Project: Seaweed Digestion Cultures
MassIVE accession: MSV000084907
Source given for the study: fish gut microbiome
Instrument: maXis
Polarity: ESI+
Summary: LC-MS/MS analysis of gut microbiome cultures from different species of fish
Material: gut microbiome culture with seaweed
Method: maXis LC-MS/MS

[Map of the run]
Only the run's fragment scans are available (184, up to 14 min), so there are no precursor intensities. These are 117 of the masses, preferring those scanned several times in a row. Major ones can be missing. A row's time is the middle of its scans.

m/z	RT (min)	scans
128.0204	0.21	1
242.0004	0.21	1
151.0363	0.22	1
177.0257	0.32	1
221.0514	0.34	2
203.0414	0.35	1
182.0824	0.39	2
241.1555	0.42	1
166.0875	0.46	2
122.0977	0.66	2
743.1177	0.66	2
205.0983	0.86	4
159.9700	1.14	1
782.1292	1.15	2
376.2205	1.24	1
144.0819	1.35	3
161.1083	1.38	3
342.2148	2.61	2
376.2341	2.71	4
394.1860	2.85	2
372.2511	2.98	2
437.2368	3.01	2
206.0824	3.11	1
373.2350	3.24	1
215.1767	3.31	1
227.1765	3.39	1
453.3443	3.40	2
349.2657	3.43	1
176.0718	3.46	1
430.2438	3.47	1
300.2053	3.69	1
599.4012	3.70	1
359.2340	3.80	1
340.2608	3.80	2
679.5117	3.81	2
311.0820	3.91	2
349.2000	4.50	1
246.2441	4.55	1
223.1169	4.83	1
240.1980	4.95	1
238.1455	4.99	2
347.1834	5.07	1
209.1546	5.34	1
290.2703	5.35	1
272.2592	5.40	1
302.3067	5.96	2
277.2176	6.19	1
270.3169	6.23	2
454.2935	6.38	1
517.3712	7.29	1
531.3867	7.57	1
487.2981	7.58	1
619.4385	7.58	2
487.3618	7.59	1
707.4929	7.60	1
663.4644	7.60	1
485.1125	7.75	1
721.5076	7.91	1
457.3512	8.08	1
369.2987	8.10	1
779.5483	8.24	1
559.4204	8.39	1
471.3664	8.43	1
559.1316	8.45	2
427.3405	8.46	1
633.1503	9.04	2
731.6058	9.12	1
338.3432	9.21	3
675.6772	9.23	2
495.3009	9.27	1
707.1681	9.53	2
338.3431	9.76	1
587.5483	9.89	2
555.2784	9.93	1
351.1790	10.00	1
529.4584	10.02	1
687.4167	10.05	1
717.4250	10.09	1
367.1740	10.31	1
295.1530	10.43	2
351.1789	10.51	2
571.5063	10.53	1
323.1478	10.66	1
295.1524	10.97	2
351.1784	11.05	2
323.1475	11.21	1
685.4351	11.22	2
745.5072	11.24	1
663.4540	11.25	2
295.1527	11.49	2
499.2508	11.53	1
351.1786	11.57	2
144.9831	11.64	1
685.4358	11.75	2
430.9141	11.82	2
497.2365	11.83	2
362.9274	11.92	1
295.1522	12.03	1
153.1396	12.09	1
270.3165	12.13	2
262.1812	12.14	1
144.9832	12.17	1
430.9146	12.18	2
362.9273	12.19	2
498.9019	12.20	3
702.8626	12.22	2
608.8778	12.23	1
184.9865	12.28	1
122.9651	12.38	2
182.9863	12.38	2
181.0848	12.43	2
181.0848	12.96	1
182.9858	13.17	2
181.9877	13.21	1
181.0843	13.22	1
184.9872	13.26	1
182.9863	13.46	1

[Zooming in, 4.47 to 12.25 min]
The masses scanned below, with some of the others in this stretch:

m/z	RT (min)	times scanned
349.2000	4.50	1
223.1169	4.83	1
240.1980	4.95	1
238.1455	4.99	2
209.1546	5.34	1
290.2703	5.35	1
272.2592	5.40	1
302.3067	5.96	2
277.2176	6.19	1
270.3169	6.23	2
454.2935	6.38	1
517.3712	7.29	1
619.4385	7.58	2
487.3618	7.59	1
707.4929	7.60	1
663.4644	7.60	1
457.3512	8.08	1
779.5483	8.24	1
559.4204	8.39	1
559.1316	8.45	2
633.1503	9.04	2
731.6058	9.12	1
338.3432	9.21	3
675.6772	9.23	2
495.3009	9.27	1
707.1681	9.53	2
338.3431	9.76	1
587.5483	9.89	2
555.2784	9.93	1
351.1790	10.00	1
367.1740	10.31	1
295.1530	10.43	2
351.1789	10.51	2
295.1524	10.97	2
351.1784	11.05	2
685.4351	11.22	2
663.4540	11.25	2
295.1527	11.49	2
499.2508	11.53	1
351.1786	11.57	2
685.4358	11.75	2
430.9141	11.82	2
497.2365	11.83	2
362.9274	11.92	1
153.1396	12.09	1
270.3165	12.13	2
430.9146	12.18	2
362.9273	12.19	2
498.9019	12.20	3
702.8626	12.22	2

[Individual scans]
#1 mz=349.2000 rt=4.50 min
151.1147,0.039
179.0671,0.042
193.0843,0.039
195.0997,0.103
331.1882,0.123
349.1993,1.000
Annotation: Ion formula probably C18H30NaO5+.
Ranked candidates for C18H30O5 [M+Na]+: 2,3-Dinor-PGE1, CCCCCC(O)C=CC1C(O)CC(=O)C1CCCCC(=O)O: 0.11; something else: 0.89
Fragment ions: 151.1147: C10H15O+; 193.0843: C9H14NaO3+; 195.0997: C9H16NaO3+; 331.1882: C18H28NaO4+; 349.1993: precursor

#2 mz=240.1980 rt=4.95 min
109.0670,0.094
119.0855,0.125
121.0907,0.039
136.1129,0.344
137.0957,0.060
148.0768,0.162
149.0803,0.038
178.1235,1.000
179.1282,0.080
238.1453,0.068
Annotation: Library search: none. Formula candidates: C14H26NO2+, score 0.64. The first would be C14H25NO2 as [M+H]+. Assuming C14H26NO2+: fragments: 178.1235 C11H16NO+, 136.1129 C9H14N+, 119.0855 C9H11+, 109.0670 C7H9O+.

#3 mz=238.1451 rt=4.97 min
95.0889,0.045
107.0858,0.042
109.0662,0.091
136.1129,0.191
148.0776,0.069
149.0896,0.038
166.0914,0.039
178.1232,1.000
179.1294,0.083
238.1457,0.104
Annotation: Likely formula C13H19NO3 ([M+H]+, ion C13H20NO3+).
Fragment ions: 107.0858: C8H11+; 109.0662: C7H9O+; 136.1129: C9H14N+; 148.0776: C9H10NO+; 178.1232: C11H16NO+; 238.1457: precursor

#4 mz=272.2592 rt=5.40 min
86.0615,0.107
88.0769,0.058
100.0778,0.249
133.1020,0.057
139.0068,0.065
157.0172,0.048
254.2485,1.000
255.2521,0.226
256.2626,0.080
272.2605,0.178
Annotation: Likely formula C16H33NO2 ([M+H]+, ion C16H34NO2+).
Ranked candidates for C16H33NO2 [M+H]+: CCCCCCCCCCCCN1CCOC(O)C1 (in silico): 0.11; something else: 0.89
Fragment ions: 86.0615: C4H8NO+; 88.0769: C4H10NO+; 100.0778: C5H10NO+; 133.1020: C10H13+; 254.2485: C16H32NO+; 272.2605: precursor

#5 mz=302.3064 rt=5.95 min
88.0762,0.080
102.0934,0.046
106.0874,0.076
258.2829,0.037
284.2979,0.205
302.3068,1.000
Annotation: Ion formula C18H40NO2+; adduct and structure open.
Fragment ions: 258.2829: C16H36NO+; 284.2979: C18H38NO+; 302.3068: precursor

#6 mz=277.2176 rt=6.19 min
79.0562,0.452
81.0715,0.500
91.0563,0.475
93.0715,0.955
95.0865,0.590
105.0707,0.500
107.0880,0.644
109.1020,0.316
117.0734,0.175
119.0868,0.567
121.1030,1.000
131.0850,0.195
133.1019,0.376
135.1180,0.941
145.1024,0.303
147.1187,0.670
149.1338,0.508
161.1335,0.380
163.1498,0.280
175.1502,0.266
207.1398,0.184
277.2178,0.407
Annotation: Ion formula C18H29O2+; adduct and structure open. Likely class: Fatty Acyls.
Fragment ions: 79.0562: C6H7+; 81.0715: C6H9+; 91.0563: C7H7+; 93.0715: C7H9+; 95.0865: C7H11+; 105.0707: C8H9+; 107.0880: C8H11+; 109.1020: C8H13+; 119.0868: C9H11+; 121.1030: C9H13+; 133.1019: C10H13+; 135.1180: C10H15+; 145.1024: C11H13+; 147.1187: C11H15+; 149.1338: C11H17+; 161.1335: C12H17+; 163.1498: C12H19+; 175.1502: C13H19+; 207.1398: C13H19O2+; 277.2178: precursor

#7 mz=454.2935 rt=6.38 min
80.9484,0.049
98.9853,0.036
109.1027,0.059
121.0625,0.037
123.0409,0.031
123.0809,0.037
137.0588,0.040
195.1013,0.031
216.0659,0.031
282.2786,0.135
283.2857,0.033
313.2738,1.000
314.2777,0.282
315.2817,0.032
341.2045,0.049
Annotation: lysophosphatidylethanolamine; LPE 16:0; C21H44NO7P; [M+H]+. Branching and the place of the chain on the backbone are not determined.
Fragment ions: 109.1027: C8H13+; 313.2738: C19H37O3+

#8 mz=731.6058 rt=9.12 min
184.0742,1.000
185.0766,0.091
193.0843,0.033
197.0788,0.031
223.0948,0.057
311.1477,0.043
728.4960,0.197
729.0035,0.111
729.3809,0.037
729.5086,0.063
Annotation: Fragments are those of a sphingomyelin. Mass fits SM 36:1;O2, C41H83N2O6P, as [M+H]+.
Fragment ions: 184.0742: C5H15NO4P+

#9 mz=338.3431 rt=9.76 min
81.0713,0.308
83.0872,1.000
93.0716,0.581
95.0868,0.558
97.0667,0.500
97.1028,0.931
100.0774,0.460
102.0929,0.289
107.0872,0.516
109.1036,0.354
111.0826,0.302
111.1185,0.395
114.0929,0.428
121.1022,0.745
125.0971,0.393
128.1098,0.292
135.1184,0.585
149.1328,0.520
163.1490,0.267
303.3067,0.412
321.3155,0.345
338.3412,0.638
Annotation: [M+H]+ of C22H43NO. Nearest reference: FA 22:1 amide; the fit is partial. Compound class: fatty acid amide.
Fragment ions: 81.0713: C6H9+; 83.0872: C6H11+; 93.0716: C7H9+; 95.0868: C7H11+; 97.0667: C6H9O+; 97.1028: C7H13+; 100.0774: C5H10NO+; 107.0872: C8H11+; 109.1036: C8H13+; 111.0826: C7H11O+; 111.1185: C8H15+; 114.0929: C6H12NO+; 121.1022: C9H13+; 125.0971: C8H13O+; 128.1098: C7H14NO+; 135.1184: C10H15+; 149.1328: C11H17+; 163.1490: C12H19+; 303.3067: C22H39+; 321.3155: C22H41O+; 338.3412: precursor

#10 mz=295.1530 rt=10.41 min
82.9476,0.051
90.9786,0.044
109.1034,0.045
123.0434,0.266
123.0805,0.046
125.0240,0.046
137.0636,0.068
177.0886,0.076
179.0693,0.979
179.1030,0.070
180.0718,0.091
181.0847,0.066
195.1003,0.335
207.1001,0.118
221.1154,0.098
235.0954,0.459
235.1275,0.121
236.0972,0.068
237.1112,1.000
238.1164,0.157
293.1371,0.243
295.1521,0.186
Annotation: Ion formula probably C14H24NaO5+.
Ranked candidates for C14H24O5 [M+Na]+: 1,2-bis[(4S)-2,2-dimethyl-1,3-dioxolan-4-yl]but-3-en-2-ol, C=CC(O)(CC1COC(C)(C)O1)C1COC(C)(C)O1: 0.16; something else: 0.84
Fragment ions: 90.9786: C3NaO2+; 109.1034: C8H13+; 123.0434: C5H8NaO2+; 125.0240: C6H5O3+; 179.0693: C8H12NaO3+; 181.0847: C8H14NaO3+; 195.1003: C9H16NaO3+; 207.1001: C10H16NaO3+; 221.1154: C11H18NaO3+; 235.0954: C11H16NaO4+; 237.1112: C11H18NaO4+; 295.1521: precursor

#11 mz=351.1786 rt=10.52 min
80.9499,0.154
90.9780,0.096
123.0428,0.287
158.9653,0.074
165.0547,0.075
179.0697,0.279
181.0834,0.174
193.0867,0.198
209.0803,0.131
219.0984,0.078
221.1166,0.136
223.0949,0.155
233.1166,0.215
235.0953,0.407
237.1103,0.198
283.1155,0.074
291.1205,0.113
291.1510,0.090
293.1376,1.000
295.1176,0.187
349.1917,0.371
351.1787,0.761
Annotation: Likely formula C17H28O6 ([M+Na]+, ion C17H28NaO6+).
Fragment ions: 123.0428: C5H8NaO2+; 179.0697: C8H12NaO3+; 209.0803: C9H14NaO4+; 221.1166: C11H18NaO3+; 223.0949: C10H16NaO4+; 233.1166: C12H18NaO3+; 235.0953: C11H16NaO4+; 237.1103: C11H18NaO4+; 283.1155: C12H20NaO6+; 291.1205: C14H20NaO5+; 293.1376: C14H22NaO5+; 295.1176: C13H20NaO6+; 351.1787: precursor

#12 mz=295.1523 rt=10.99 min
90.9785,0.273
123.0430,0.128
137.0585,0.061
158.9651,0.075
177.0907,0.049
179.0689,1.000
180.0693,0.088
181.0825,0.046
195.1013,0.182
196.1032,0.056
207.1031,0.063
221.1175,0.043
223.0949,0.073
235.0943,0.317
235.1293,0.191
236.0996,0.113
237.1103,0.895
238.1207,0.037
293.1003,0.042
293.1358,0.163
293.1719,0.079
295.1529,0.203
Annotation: Ion formula probably C14H24NaO5+.
Ranked candidates for C14H24O5 [M+Na]+: 1,2-bis[(4S)-2,2-dimethyl-1,3-dioxolan-4-yl]but-3-en-2-ol, C=CC(O)(CC1COC(C)(C)O1)C1COC(C)(C)O1: 0.16; something else: 0.84
Fragment ions: 90.9785: C3NaO2+; 123.0430: C5H8NaO2+; 137.0585: C6H10NaO2+; 177.0907: C9H14NaO2+; 179.0689: C8H12NaO3+; 195.1013: C9H16NaO3+; 223.0949: C10H16NaO4+; 235.0943: C11H16NaO4+; 237.1103: C11H18NaO4+; 295.1529: precursor

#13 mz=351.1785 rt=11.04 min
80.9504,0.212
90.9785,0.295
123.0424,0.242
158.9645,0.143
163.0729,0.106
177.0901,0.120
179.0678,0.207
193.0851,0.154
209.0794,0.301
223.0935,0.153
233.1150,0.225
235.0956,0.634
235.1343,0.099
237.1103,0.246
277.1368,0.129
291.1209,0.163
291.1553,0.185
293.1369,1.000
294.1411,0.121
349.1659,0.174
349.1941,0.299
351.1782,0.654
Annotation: Likely formula C17H28O6 ([M+Na]+, ion C17H28NaO6+).
Fragment ions: 90.9785: C3NaO2+; 123.0424: C5H8NaO2+; 177.0901: C9H14NaO2+; 193.0851: C9H14NaO3+; 209.0794: C9H14NaO4+; 233.1150: C12H18NaO3+; 235.0956: C11H16NaO4+; 237.1103: C11H18NaO4+; 291.1209: C14H20NaO5+; 293.1369: C14H22NaO5+; 351.1782: precursor

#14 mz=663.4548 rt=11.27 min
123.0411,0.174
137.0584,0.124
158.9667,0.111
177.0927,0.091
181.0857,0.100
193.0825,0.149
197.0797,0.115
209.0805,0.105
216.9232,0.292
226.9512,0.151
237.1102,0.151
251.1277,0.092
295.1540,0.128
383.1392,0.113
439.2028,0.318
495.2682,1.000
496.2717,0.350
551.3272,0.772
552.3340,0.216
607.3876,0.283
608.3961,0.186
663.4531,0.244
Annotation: Tentatively Tris(2,4-di-tert-butylphenyl)phosphate, CC(C)(C)c1ccc(OP(=O)(Oc2ccc(C(C)(C)C)cc2C(C)(C)C)Oc2ccc(C(C)(C)C)cc2C(C)(C)C)c(C(C)(C)C)c1 or a related isomer (C42H63O4P, [M+H]+).

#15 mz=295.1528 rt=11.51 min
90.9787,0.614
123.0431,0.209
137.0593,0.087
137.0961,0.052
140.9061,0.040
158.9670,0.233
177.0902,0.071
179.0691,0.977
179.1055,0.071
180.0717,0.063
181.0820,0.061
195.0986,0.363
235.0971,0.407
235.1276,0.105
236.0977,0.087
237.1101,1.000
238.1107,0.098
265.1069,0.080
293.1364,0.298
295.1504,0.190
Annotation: Ion formula probably C14H24NaO5+.
Ranked candidates for C14H24O5 [M+Na]+: 1,2-bis[(4S)-2,2-dimethyl-1,3-dioxolan-4-yl]but-3-en-2-ol, C=CC(O)(CC1COC(C)(C)O1)C1COC(C)(C)O1: 0.16; something else: 0.84
Fragment ions: 90.9787: C3NaO2+; 123.0431: C5H8NaO2+; 137.0593: C6H10NaO2+; 177.0902: C9H14NaO2+; 179.0691: C8H12NaO3+; 179.1055: C9H16NaO2+; 235.0971: C11H16NaO4+; 237.1101: C11H18NaO4+; 265.1069: C12H18NaO5+

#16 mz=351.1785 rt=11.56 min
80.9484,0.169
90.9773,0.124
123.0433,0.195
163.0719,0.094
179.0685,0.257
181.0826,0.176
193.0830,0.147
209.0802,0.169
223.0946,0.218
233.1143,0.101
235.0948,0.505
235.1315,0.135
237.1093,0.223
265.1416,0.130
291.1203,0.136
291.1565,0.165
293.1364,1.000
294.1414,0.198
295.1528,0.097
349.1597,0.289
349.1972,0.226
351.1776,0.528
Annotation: Likely formula C17H28O6 ([M+Na]+, ion C17H28NaO6+).
Fragment ions: 123.0433: C5H8NaO2+; 179.0685: C8H12NaO3+; 209.0802: C9H14NaO4+; 223.0946: C10H16NaO4+; 235.0948: C11H16NaO4+; 235.1315: C12H20NaO3+; 265.1416: C13H22NaO4+; 291.1203: C14H20NaO5+; 293.1364: C14H22NaO5+; 295.1528: C14H24NaO5+; 351.1776: precursor

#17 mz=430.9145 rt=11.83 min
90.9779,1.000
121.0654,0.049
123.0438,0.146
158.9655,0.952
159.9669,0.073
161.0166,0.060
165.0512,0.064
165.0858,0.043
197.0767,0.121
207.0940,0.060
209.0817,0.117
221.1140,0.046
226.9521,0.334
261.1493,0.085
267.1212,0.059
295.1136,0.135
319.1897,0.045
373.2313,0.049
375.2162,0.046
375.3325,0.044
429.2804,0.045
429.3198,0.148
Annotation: Likely salt cluster ion.

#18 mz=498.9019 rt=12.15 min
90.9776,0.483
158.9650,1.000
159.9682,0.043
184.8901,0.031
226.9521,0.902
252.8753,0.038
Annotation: Likely salt cluster ion.

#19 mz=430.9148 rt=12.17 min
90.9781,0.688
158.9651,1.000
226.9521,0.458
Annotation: Likely salt cluster ion.

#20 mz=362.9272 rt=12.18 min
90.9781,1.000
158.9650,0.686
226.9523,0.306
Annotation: Likely salt cluster ion.

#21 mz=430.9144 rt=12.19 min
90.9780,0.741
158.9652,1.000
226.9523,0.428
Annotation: Likely salt cluster ion.

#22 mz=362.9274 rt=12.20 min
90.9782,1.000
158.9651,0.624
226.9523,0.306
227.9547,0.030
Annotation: Likely salt cluster ion.

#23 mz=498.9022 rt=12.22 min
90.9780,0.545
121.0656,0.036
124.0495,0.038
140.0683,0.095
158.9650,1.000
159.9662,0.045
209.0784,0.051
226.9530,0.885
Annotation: Likely salt cluster ion.

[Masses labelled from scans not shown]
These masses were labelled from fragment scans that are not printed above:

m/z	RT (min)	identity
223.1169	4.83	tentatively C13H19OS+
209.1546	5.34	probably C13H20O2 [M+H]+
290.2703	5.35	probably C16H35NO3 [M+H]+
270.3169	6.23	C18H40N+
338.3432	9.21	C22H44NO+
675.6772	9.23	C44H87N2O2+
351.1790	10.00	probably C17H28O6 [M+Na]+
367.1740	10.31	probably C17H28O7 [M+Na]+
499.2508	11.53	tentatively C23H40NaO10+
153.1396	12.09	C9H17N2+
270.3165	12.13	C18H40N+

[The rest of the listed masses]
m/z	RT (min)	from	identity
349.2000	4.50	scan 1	tentatively C18H30NaO5+
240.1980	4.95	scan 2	unassigned
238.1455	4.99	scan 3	probably C13H19NO3 [M+H]+
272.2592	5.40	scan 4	probably C16H33NO2 [M+H]+
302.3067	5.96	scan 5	C18H40NO2+
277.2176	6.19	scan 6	C18H29O2+
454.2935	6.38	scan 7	LPE 16:0, C21H44NO7P [M+H]+
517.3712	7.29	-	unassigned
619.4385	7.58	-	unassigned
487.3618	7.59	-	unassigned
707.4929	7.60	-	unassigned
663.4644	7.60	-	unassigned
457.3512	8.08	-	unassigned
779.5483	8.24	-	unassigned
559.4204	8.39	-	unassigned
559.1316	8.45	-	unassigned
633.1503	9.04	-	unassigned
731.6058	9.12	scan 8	SM 36:1;O2, C41H83N2O6P [M+H]+
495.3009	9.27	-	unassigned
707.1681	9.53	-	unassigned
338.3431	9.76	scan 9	tentatively FA 22:1 amide or an isomer, C22H43NO [M+H]+, usually a lab contaminant
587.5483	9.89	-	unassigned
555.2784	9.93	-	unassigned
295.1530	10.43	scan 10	tentatively C14H24NaO5+
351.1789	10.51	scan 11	probably C17H28O6 [M+Na]+
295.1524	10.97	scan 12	tentatively C14H24NaO5+
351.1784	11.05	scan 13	probably C17H28O6 [M+Na]+
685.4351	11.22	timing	probably [M+Na]+ of the molecule that gives 663.4540 (tentatively Tris(2,4-di-tert-butylphenyl)phosphate or an isomer), usually a lab contaminant
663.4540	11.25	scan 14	tentatively Tris(2,4-di-tert-butylphenyl)phosphate or an isomer, C42H63O4P [M+H]+, usually a lab contaminant
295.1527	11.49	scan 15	tentatively C14H24NaO5+
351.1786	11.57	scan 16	probably C17H28O6 [M+Na]+
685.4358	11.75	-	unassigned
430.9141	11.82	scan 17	probably a salt cluster ion
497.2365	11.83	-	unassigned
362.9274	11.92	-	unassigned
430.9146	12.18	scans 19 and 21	probably a salt cluster ion
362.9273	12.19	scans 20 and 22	probably a salt cluster ion
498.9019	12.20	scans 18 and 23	probably a salt cluster ion
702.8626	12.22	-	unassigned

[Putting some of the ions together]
- At 11.25 min, 2 masses probably come from one molecule, tentatively Tris(2,4-di-tert-butylphenyl)phosphate or an isomer (C42H63O4P), usually a lab contaminant: 663.4540 [M+H]+ and 685.4351 [M+Na]+.